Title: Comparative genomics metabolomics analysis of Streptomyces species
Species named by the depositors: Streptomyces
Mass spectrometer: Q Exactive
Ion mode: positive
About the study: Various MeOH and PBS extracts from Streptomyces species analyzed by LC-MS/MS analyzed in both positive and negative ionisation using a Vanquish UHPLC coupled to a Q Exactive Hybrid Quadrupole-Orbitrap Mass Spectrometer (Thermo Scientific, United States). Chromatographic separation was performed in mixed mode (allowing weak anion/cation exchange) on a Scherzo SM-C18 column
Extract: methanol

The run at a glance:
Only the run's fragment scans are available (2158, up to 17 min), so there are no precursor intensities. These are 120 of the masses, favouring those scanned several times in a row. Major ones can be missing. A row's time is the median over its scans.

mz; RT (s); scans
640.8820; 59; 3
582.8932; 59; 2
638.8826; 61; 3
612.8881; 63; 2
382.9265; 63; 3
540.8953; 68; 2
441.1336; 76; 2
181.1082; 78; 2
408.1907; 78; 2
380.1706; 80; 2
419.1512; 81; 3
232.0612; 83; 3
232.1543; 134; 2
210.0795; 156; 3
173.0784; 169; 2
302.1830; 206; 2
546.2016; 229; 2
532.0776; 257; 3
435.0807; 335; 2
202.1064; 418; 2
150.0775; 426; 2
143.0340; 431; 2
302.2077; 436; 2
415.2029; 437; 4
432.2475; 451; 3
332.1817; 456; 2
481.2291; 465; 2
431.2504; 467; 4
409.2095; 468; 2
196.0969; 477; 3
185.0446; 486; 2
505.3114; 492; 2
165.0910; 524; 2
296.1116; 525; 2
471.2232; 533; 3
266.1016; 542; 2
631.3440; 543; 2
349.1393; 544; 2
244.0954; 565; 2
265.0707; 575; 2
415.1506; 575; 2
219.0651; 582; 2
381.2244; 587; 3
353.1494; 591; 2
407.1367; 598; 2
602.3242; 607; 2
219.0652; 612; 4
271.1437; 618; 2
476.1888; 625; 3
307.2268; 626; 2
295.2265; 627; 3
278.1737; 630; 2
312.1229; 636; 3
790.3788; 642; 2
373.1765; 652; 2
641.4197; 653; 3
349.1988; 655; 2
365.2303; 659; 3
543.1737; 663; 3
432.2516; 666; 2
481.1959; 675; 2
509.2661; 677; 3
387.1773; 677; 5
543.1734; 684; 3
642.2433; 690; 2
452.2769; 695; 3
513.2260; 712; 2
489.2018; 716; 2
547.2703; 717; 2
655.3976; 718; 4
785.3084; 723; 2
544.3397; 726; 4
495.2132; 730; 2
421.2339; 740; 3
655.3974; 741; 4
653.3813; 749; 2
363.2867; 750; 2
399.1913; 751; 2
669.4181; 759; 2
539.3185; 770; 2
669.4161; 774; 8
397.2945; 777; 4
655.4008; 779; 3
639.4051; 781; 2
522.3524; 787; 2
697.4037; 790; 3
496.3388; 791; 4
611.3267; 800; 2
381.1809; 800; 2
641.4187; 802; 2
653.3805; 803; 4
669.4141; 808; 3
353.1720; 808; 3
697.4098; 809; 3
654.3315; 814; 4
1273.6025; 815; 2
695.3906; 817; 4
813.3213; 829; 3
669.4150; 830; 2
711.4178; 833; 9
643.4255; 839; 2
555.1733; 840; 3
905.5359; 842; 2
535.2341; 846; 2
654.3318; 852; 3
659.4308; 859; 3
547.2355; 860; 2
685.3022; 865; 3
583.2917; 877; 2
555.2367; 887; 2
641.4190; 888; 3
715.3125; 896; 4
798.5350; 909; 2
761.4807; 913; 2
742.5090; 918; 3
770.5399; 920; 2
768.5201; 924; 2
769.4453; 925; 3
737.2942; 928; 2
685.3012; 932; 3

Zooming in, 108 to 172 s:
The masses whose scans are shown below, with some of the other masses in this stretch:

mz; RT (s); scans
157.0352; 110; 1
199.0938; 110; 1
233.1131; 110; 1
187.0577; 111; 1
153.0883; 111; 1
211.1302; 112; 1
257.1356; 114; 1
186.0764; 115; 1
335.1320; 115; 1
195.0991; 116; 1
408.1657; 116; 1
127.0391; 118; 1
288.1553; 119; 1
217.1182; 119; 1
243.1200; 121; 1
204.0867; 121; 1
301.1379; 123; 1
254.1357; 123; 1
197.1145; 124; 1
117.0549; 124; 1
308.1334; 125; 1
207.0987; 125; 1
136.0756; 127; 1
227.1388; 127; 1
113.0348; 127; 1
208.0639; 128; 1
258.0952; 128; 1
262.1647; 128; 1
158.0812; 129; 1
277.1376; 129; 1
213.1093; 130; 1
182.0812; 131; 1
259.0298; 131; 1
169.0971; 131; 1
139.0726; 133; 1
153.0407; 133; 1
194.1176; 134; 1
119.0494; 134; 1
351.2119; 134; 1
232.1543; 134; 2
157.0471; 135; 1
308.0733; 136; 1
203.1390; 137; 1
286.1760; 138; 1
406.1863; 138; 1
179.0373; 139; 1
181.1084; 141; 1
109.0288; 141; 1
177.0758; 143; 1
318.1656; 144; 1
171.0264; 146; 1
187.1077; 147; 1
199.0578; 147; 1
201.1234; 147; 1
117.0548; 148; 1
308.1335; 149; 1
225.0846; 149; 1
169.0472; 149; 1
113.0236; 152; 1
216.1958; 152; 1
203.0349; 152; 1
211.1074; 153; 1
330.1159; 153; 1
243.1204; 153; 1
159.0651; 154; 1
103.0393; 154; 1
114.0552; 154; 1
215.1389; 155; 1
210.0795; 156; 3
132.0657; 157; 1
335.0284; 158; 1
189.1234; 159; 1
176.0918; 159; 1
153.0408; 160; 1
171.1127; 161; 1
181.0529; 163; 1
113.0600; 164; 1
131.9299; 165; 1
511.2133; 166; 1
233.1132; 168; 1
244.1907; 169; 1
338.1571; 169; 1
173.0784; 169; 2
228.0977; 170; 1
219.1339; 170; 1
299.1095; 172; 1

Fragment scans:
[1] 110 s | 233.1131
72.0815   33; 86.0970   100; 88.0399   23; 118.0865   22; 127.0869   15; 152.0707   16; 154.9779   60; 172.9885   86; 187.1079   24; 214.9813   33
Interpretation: C9H17N2O5+; most likely C9H16N2O5 as [M+H]+. No structure assigned.
Peaks:
  72.0815 C4H10N+
  86.0970 C5H12N+
  88.0399 C3H6NO2+
  118.0865 C5H12NO2+
  127.0869 C6H11N2O+
  152.0707 C8H10NO2+
  187.1079 C8H15N2O3+ (CH2O2 lost)

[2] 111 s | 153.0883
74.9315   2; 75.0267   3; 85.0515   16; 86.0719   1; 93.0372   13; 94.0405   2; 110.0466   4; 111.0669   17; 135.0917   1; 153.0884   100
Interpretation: Ion formula C5H9N6+; adduct and structure open.
Candidates for C5H8N6 [M+H]+, with the chance of each:
  6-(ethylideneamino)-1,3,5-triazine-2,4-diamine, CC=Nc1nc(N)nc(N)n1, p=0.07
  6-(aziridin-1-yl)-1,3,5-triazine-2,4-diamine, Nc1nc(N)nc(N2CC2)n1, p=0.06
  4-imino-7,8-dihydro-6H-imidazo[1,2-a][1,3,5]triazin-2-amine, N=c1nc(N)nc2n1CCN2, p=0.05
  none of these, p=0.82
Peaks:
  86.0719 C3H8N3+ (C2HN3 lost)
  111.0669 C4H7N4+ (CH2N2 lost)
  153.0884 C5H9N6+ precursor

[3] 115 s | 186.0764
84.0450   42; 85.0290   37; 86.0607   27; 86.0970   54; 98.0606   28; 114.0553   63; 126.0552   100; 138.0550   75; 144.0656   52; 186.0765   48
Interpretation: Ion formula C8H12NO4+; adduct and structure open.
Peaks:
  84.0450 C4H6NO+
  85.0290 C4H5O2+
  86.0607 C4H8NO+
  86.0970 C5H12N+ (C3O4 lost)
  98.0606 C5H8NO+ (C3H4O3 lost)
  114.0553 C5H8NO2+ (C3H4O2 lost)
  126.0552 C6H8NO2+ (C2H4O2 lost)
  138.0550 C7H8NO2+ (CH4O2 lost)
  144.0656 C6H10NO3+ (C2H2O lost)
  186.0765 C8H12NO4+ precursor

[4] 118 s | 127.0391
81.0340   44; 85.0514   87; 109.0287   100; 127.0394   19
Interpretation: Ion formula C6H7O3+; adduct and structure open.
Peaks:
  81.0340 C5H5O+ (CH2O2 lost)
  109.0287 C6H5O2+ (H2O lost)
  127.0394 C6H7O3+ precursor

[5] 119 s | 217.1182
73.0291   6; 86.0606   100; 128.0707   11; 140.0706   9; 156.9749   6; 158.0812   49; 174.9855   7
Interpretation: C9H17N2O4+; most likely C9H16N2O4 as [M+H]+. No structure assigned.
Peaks:
  73.0291 C3H5O2+
  86.0606 C4H8NO+
  128.0707 C6H10NO2+ (C3H7NO2 lost)
  140.0706 C7H10NO2+ (C2H7NO2 lost)
  158.0812 C7H12NO3+ (C2H5NO lost)

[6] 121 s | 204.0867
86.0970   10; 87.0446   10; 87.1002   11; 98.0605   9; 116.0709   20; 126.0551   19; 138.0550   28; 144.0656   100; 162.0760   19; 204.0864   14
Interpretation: Ion formula C8H14NO5+; adduct and structure open.
Peaks:
  86.0970 C5H12N+
  87.0446 C4H7O2+
  98.0605 C5H8NO+
  116.0709 C5H10NO2+ (C3H4O3 lost)
  126.0551 C6H8NO2+ (C2H6O3 lost)
  138.0550 C7H8NO2+
  144.0656 C6H10NO3+ (C2H4O2 lost)
  162.0760 C6H12NO4+ (C2H2O lost)
  204.0864 C8H14NO5+ precursor

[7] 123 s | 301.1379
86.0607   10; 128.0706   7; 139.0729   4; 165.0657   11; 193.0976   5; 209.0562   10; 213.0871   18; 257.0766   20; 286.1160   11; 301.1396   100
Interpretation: C13H21N2O6+; most likely C13H20N2O6 as [M+H]+. No structure assigned. Likely class: Carboxylic acids and derivatives.
Peaks:
  86.0607 C4H8NO+
  128.0706 C6H10NO2+
  165.0657 C8H9N2O2+
  193.0976 C10H13N2O2+
  213.0871 C9H13N2O4+ (C4H8O2 lost)
  257.0766 C10H13N2O6+ (C3H8 lost)
  286.1160 C12H18N2O6+•
  301.1396 C13H21N2O6+ precursor

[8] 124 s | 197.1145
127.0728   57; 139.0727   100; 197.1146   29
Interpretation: C7H13N6O+; most likely C7H12N6O as [M+H]+. No structure assigned.
Candidates for C7H12N6O [M+H]+, with the chance of each:
  CC(=O)CCNc1nc(N)nc(N)n1 (in silico), p=0.19
  2-N-(prop-2-enoxymethyl)-1,3,5-triazine-2,4,6-triamine, C=CCOCNc1nc(N)nc(N)n1, p=0.14
  none of these, p=0.67

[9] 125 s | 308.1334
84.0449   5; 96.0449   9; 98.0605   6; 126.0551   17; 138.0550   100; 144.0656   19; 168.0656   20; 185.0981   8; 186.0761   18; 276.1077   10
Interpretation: C12H22NO8+; most likely C12H21NO8 as [M+H]+. No structure assigned. Likely class: Organooxygen compounds.
Candidates for C12H21NO8 [M+H]+, with the chance of each:
  COC1OC(CO)C(O)C(OC(C)C(=O)O)C1NC(C)=O, p=0.47
  none of these, p=0.53
Peaks:
  84.0449 C4H6NO+
  96.0449 C5H6NO+
  98.0605 C5H8NO+
  126.0551 C6H8NO2+
  138.0550 C7H8NO2+
  144.0656 C6H10NO3+
  168.0656 C8H10NO3+
  186.0761 C8H12NO4+
  276.1077 C11H18NO7+ (CH4O lost)

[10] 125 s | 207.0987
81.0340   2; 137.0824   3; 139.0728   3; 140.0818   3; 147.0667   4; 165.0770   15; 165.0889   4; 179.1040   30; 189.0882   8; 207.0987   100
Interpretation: C8H11N6O+; most likely C8H10N6O as [M+H]+. No structure assigned.
Peaks:
  137.0824 C6H9N4+ (C2H2N2O lost)
  140.0818 C6H10N3O+ (C2HN3 lost)
  147.0667 C7H7N4+ (CH4N2O lost)
  165.0770 C7H9N4O+ (CH2N2 lost)
  165.0889 C6H9N6+ (C2H2O lost)
  179.1040 C7H11N6+ (CO lost)
  189.0882 C8H9N6+ (H2O lost)
  207.0987 C8H11N6O+ precursor

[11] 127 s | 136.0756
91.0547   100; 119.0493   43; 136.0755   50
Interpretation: Ion formula C8H10NO+; adduct and structure open. Possibly formed in the source.
Peaks:
  91.0547 C7H7+ (CH3NO lost)
  119.0493 C8H7O+ (NH3 lost)
  136.0755 C8H10NO+ precursor

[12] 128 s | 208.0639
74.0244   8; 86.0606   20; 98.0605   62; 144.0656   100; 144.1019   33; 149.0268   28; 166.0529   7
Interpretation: C7H14NO4S+; most likely C7H13NO4S as [M+H]+. No structure assigned.
Candidates for C7H13NO4S [M+H]+, with the chance of each:
  N-Acetylmethionine sulfoxide, CC(=O)NC(CCS(C)=O)C(=O)O, p=0.49
  none of these, p=0.51
Peaks:
  74.0244 C2H4NO2+
  86.0606 C4H8NO+
  98.0605 C5H8NO+
  144.0656 C6H10NO3+ (CH4OS lost)
  144.1019 C7H14NO2+ (O2S lost)
  149.0268 C5H9O3S+ (C2H5NO lost)
  166.0529 C5H12NO3S+ (C2H2O lost)

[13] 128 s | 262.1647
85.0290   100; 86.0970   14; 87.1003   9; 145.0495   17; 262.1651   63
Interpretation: Lipid: CAR 5:0;O (C12H23NO5, [M+H]+).
Peaks:
  85.0290 C4H5O2+
  86.0970 C5H12N+
  145.0495 C6H9O4+
  262.1651 C12H24NO5+ precursor

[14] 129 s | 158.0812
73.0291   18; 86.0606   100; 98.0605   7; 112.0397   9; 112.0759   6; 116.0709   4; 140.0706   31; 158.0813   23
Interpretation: Ion formula C7H12NO3+; adduct and structure open.
Peaks:
  73.0291 C3H5O2+ (C4H7NO lost)
  86.0606 C4H8NO+ (C3H4O2 lost)
  98.0605 C5H8NO+ (C2H4O2 lost)
  112.0397 C5H6NO2+ (C2H6O lost)
  112.0759 C6H10NO+ (CH2O2 lost)
  116.0709 C5H10NO2+ (C2H2O lost)
  140.0706 C7H10NO2+ (H2O lost)
  158.0813 C7H12NO3+ precursor

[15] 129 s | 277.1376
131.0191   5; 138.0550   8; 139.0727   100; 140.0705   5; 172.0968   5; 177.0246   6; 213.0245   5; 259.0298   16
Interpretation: Possibly a dimer of the ion at 139.0727. Low-mass fragments fit 172.0968 C8H14NO3+. Formula: undetermined. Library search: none.

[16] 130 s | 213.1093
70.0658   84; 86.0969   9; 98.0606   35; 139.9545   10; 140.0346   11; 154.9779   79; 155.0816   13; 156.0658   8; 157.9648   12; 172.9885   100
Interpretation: Low-mass fragments fit 156.0658 C7H10NO3+, 155.0816 C7H11N2O2+, 140.0346 C6H6NO3+. Formula: undetermined. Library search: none.

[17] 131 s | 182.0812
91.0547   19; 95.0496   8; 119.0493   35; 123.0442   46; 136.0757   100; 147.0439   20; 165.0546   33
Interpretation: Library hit: Tyrosine; C9H11NO3; [M+H]+; NC(Cc1ccc(O)cc1)C(=O)O. Class: Organic acids and derivatives / Carboxylic acids and derivatives.
Peaks:
  91.0547 C7H7+ (C2H5NO3 lost)
  95.0496 C6H7O+ (C3H5NO2 lost)
  119.0493 C8H7O+ (CH5NO2 lost)
  123.0442 C7H7O2+ (C2H5NO lost)
  136.0757 C8H10NO+ (CH2O2 lost)
  147.0439 C9H7O2+ (H2O + NH3 lost)
  165.0546 C9H9O3+ (NH3 lost)

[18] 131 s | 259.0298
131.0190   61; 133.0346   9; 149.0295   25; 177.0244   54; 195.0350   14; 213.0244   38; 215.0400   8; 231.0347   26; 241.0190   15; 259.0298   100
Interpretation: Neutral losses: H2O to 241.0190, CO to 231.0347, CO2 to 215.0400, CH2O2 to 213.0244. Formula: undetermined. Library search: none.

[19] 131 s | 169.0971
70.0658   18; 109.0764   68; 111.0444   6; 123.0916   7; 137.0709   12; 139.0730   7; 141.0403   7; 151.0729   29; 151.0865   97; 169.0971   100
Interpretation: C8H13N2O2+; most likely C8H12N2O2 as [M+H]+. No structure assigned.
Peaks:
  70.0658 C4H8N+ (C4H5NO2 lost)
  109.0764 C6H9N2+ (C2H4O2 lost)
  111.0444 C6H7O2+ (C2H6N2 lost)
  123.0916 C7H11N2+ (CH2O2 lost)
  137.0709 C7H9N2O+ (CH4O lost)
  151.0865 C8H11N2O+ (H2O lost)
  169.0971 C8H13N2O2+ precursor

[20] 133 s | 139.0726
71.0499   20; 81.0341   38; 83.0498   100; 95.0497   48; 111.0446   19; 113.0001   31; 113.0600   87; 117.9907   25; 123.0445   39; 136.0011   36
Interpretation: Low-mass fragments fit 95.0497 C6H7O+, 83.0498 C5H7O+, 81.0341 C5H5O+. Formula: undetermined. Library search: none.

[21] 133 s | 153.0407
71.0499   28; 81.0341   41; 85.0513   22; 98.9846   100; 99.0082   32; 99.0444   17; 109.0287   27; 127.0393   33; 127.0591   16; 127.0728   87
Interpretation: Ion formula probably C5H5N4O2+. This scan alone may not settle the call. Much of the strong signal is not assigned to this ion.

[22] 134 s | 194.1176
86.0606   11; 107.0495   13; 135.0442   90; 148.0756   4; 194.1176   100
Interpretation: [M]+ of C11H16NO2; a weak lead is (4-carboxyphenyl)methyl-trimethylazanium, C[N+](C)(C)Cc1ccc(C(=O)O)cc1 or something close to it.
Candidates for C11H16NO2 [M]+, with the chance of each:
  (4-carboxyphenyl)methyl-trimethylazanium, C[N+](C)(C)Cc1ccc(C(=O)O)cc1, p=0.33
  (3-carboxyphenyl)methyl-trimethylazanium, C[N+](C)(C)Cc1cccc(C(=O)O)c1, p=0.06
  none of these, p=0.61
Peaks:
  86.0606 C4H8NO+
  107.0495 C7H7O+ (C4H9NO lost)
  135.0442 C8H7O2+ (C3H9N lost)
  148.0756 C9H10NO+ (C2H6O lost)
  194.1176 C11H16NO2+ precursor

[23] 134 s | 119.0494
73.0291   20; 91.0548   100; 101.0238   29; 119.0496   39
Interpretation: Ion formula probably C8H7O+. Possibly formed in the source.
Peaks:
  91.0548 C7H7+ (CO lost)
  119.0496 C8H7O+ precursor

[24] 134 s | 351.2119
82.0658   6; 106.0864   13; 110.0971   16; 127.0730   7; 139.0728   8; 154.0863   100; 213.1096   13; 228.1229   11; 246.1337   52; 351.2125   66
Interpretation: Low-mass fragments fit 154.0863 C8H12NO2+, 110.0971 C7H12N+, 106.0864 C4H12NO2+, 82.0658 C5H8N+. Formula: undetermined. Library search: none.

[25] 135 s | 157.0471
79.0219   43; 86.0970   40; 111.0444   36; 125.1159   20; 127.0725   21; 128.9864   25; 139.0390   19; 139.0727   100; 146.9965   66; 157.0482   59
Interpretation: Formula: undetermined. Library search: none.

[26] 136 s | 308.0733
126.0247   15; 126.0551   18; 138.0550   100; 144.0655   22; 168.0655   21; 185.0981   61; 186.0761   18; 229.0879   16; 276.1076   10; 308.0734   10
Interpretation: Low-mass fragments fit 168.0655 C8H10NO3+, 144.0655 C6H10NO3+, 138.0550 C7H8NO2+, 126.0551 C6H8NO2+. Ranked ion formulas (unconfirmed): C10H18N3O4S2+ 0.50. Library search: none.

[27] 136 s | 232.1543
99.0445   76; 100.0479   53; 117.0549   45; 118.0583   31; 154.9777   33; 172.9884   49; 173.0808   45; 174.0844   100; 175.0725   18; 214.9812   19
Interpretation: Ion formula probably C11H22NO4+. Much of the strong signal is not assigned to this ion.

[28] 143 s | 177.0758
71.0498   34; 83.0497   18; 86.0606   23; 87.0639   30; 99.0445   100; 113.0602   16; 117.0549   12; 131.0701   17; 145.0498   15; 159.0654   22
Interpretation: C7H13O5+; most likely C7H12O5 as [M+H]+. No structure assigned.
Peaks:
  71.0498 C4H7O+
  83.0497 C5H7O+ (C2H6O4 lost)
  99.0445 C5H7O2+ (C2H6O3 lost)
  113.0602 C6H9O2+ (CH2O2 + H2O lost)
  117.0549 C5H9O3+ (C2H4O2 lost)
  131.0701 C6H11O3+ (CH2O2 lost)
  145.0498 C6H9O4+ (CH4O lost)
  159.0654 C7H11O4+ (H2O lost)

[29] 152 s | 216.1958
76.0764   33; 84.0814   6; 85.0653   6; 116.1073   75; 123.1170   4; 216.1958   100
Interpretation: Level 3: related to the [M+H]+ ion of 4-Hydroxy-1-(2-hydroxyethyl)-2,2,6,6-tetramethylpiperidine, CC1(C)CC(O)CC(C)(C)N1CCO, with +CH2 (+14.0157 Da). Formula C12H25NO2, [M+H]+. Probably one more CH2 (methylated form or homolog); the site is not known. Treat the relationship as a lead only.
Peaks:
  76.0764 C3H10NO+
  84.0814 C5H10N+
  85.0653 C5H9O+
  116.1073 C6H14NO+
  123.1170 C9H15+
  216.1958 C12H26NO2+ precursor

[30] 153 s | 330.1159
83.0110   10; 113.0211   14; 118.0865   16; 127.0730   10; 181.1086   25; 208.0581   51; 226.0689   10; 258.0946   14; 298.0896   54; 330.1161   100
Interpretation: C12H21NNaO8+; most likely C12H21NO8 as [M+Na]+. No structure assigned. Likely class: Organooxygen compounds.
Candidates for C12H21NO8 [M+Na]+, with the chance of each:
  COC1OC(CO)C(O)C(OC(C)C(=O)O)C1NC(C)=O, p=0.49
  none of these, p=0.51
Peaks:
  83.0110 C2H4NaO2+
  113.0211 C3H6NaO3+
  118.0865 C5H12NO2+
  127.0730 C5H12NaO2+
  208.0581 C8H11NNaO4+
  226.0689 C8H13NNaO5+
  258.0946 C9H17NNaO6+ (C3H4O2 lost)
  298.0896 C11H17NNaO7+ (CH4O lost)
  330.1161 C12H21NNaO8+ precursor

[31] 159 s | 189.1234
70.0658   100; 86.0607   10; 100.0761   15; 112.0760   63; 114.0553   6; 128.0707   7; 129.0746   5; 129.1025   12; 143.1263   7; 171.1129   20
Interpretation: C8H17N2O3+; most likely C8H16N2O3 as [M+H]+. No structure assigned. Likely class: Carboxylic acids and derivatives.
Peaks:
  70.0658 C4H8N+
  86.0607 C4H8NO+
  100.0761 C5H10NO+ (C3H7NO2 lost)
  112.0760 C6H10NO+ (C2H7NO2 lost)
  114.0553 C5H8NO2+ (C3H9NO lost)
  128.0707 C6H10NO2+ (C2H7NO lost)
  129.1025 C6H13N2O+ (C2H4O2 lost)
  171.1129 C8H15N2O2+ (H2O lost)

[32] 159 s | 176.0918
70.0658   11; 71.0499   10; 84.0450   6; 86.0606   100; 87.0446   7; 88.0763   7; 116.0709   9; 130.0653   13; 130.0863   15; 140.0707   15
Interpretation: C7H14NO4+; most likely C7H13NO4 as [M+H]+. No structure assigned. Likely class: Carboxylic acids and derivatives.
Candidates for C7H13NO4 [M+H]+, with the chance of each:
  4-(3-hydroxypropanoylamino)butanoic acid, O=C(O)CCCNC(=O)CCO, p=0.35
  CC(O)C(=O)NCCCC(=O)O (in silico), p=0.06
  none of these, p=0.59
Peaks:
  70.0658 C4H8N+
  71.0499 C4H7O+
  84.0450 C4H6NO+ (C3H8O3 lost)
  86.0606 C4H8NO+ (C3H6O3 lost)
  87.0446 C4H7O2+ (C3H7NO2 lost)
  88.0763 C4H10NO+ (C3H4O3 lost)
  116.0709 C5H10NO2+ (C2H4O2 lost)
  130.0863 C6H12NO2+ (CH2O2 lost)
  140.0707 C7H10NO2+ (2 H2O lost)

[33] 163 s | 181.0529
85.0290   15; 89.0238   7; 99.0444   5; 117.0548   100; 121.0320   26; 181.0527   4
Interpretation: Ion formula probably C6H13O4S+.
Candidates for C6H12O4S [M+H]+, with the chance of each:
  C[S+]([O-])CCC(O)CC(=O)O (in silico), p=0.11
  methyl 2-hydroxy-4-methylsulfinylbutanoate, COC(=O)C(O)CCS(C)=O, p=0.06
  none of these, p=0.83
Peaks:
  85.0290 C4H5O2+
  89.0238 C3H5O3+ (C3H8OS lost)
  99.0444 C5H7O2+
  117.0548 C5H9O3+ (CH4OS lost)
  121.0320 C4H9O2S+ (C2H4O2 lost)
  181.0527 C6H13O4S+ precursor

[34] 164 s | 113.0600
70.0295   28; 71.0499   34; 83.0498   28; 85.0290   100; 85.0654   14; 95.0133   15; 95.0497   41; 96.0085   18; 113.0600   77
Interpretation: Ion formula C6H9O2+; adduct and structure open.
Peaks:
  71.0499 C4H7O+ (C2H2O lost)
  83.0498 C5H7O+ (CH2O lost)
  85.0290 C4H5O2+ (C2H4 lost)
  85.0654 C5H9O+ (CO lost)
  95.0497 C6H7O+ (H2O lost)
  113.0600 C6H9O2+ precursor

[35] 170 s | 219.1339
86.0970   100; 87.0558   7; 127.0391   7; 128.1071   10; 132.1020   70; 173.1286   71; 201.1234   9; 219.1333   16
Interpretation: Tentative: Serylleucine (C9H18N2O4, [M+H]+), CC(C)CC(NC(=O)C(N)CO)C(=O)O, or a close isomer. Belongs to Carboxylic acids and derivatives.
Peaks:
  86.0970 C5H12N+
  87.0558 C3H7N2O+
  132.1020 C6H14NO2+ (C3H5NO2 lost)
  173.1286 C8H17N2O2+ (CH2O2 lost)
  201.1234 C9H17N2O3+ (H2O lost)
  219.1333 C9H19N2O4+ precursor

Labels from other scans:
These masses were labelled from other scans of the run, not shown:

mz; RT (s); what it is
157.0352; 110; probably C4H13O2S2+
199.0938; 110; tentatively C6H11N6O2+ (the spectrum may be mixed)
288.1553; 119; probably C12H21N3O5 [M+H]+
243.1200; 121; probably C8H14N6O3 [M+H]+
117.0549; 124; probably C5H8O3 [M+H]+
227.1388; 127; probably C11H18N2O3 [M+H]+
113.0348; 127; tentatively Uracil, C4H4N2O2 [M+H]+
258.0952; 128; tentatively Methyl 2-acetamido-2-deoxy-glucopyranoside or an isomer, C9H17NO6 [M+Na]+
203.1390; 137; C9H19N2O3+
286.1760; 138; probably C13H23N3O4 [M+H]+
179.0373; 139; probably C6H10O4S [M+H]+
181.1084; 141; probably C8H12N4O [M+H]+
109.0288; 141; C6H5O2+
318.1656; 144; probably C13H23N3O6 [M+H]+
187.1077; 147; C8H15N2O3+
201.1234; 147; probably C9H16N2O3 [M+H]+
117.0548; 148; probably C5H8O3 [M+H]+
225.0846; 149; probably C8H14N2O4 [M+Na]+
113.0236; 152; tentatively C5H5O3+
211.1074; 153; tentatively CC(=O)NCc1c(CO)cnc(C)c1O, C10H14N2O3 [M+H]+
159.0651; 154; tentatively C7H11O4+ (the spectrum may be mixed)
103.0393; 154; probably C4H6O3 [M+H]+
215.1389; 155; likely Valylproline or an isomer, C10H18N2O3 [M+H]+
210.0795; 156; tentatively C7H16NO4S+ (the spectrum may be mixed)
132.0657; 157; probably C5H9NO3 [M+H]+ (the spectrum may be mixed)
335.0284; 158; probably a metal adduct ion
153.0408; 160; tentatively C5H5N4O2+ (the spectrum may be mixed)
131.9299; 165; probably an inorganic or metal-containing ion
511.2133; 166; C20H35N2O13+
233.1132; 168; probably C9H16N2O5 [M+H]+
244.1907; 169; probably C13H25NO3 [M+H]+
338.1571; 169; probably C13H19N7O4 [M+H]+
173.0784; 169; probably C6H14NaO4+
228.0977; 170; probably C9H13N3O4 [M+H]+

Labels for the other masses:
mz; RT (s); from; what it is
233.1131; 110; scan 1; probably C9H16N2O5 [M+H]+
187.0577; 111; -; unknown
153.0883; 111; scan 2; C5H9N6+
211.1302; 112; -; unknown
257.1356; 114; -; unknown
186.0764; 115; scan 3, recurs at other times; C8H12NO4+ (perhaps background, or a peak's tail)
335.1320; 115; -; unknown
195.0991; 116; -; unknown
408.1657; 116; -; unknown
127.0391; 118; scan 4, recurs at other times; C6H7O3+ (perhaps background, or a peak's tail)
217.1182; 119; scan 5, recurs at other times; probably C9H16N2O4 [M+H]+ (perhaps background, or a peak's tail)
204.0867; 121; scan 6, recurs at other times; C8H14NO5+ (perhaps background, or a peak's tail)
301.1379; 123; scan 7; probably C13H20N2O6 [M+H]+
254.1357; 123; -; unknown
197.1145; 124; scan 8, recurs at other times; probably C7H12N6O [M+H]+ (perhaps background, or a peak's tail)
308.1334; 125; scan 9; probably C12H21NO8 [M+H]+
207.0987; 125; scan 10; probably C8H10N6O [M+H]+
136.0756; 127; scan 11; C8H10NO+
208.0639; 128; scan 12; probably C7H13NO4S [M+H]+
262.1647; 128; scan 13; CAR 5:0;O, C12H23NO5 [M+H]+
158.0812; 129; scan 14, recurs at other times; C7H12NO3+ (perhaps background, or a peak's tail)
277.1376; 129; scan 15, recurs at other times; unknown (perhaps background, or a peak's tail)
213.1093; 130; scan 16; unknown
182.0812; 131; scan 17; putatively Tyrosine, C9H11NO3 [M+H]+
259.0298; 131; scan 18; unknown
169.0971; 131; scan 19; probably C8H12N2O2 [M+H]+
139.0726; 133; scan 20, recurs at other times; unknown (perhaps background, or a peak's tail)
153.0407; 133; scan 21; tentatively C5H5N4O2+ (the spectrum may be mixed)
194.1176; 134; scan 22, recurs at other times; tentatively (4-carboxyphenyl)methyl-trimethylazanium or an isomer, C11H16NO2 [M]+, usually a lab contaminant (perhaps background, or a peak's tail)
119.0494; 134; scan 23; tentatively C8H7O+
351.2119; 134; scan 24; unknown
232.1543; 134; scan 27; tentatively C11H22NO4+ (the spectrum may be mixed)
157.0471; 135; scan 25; unknown
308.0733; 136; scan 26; unknown
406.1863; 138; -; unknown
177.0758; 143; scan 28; probably C7H12O5 [M+H]+
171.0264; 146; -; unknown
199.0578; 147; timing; probably [M+Na]+ of the molecule that gives 177.0758 (C7H12O5)
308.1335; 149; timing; probably [M+H]+ of the molecule that gives 330.1159 (C12H21NO8)
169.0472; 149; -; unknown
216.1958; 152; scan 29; probably C12H25NO2 [M+H]+
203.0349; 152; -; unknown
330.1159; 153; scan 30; probably C12H21NO8 [M+Na]+
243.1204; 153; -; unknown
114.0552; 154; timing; probably [M+H-H2O]+ of the molecule that gives 132.0657 (C5H9NO3)
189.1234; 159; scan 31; probably C8H16N2O3 [M+H]+
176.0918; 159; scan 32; probably C7H13NO4 [M+H]+
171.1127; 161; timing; probably [M+H-H2O]+ of the molecule that gives 189.1234 (C8H16N2O3)
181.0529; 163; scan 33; tentatively C6H13O4S+
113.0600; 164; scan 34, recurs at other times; C6H9O2+ (perhaps background, or a peak's tail)
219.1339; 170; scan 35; tentatively Serylleucine or an isomer, C9H18N2O4 [M+H]+
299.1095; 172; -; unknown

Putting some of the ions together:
- At 143 s, 2 masses probably come from one molecule, C7H12O5: 177.0758 [M+H]+ and 199.0578 [M+Na]+.
- At 153 s, 2 masses probably come from one molecule, C12H21NO8: 330.1159 [M+Na]+ and 308.1335 [M+H]+.
- At 157 s, 2 masses probably come from one molecule, C5H9NO3: 132.0657 [M+H]+ and 114.0552 [M+H-H2O]+.
- At 159 s, 2 masses probably come from one molecule, C8H16N2O3: 189.1234 [M+H]+ and 171.1127 [M+H-H2O]+.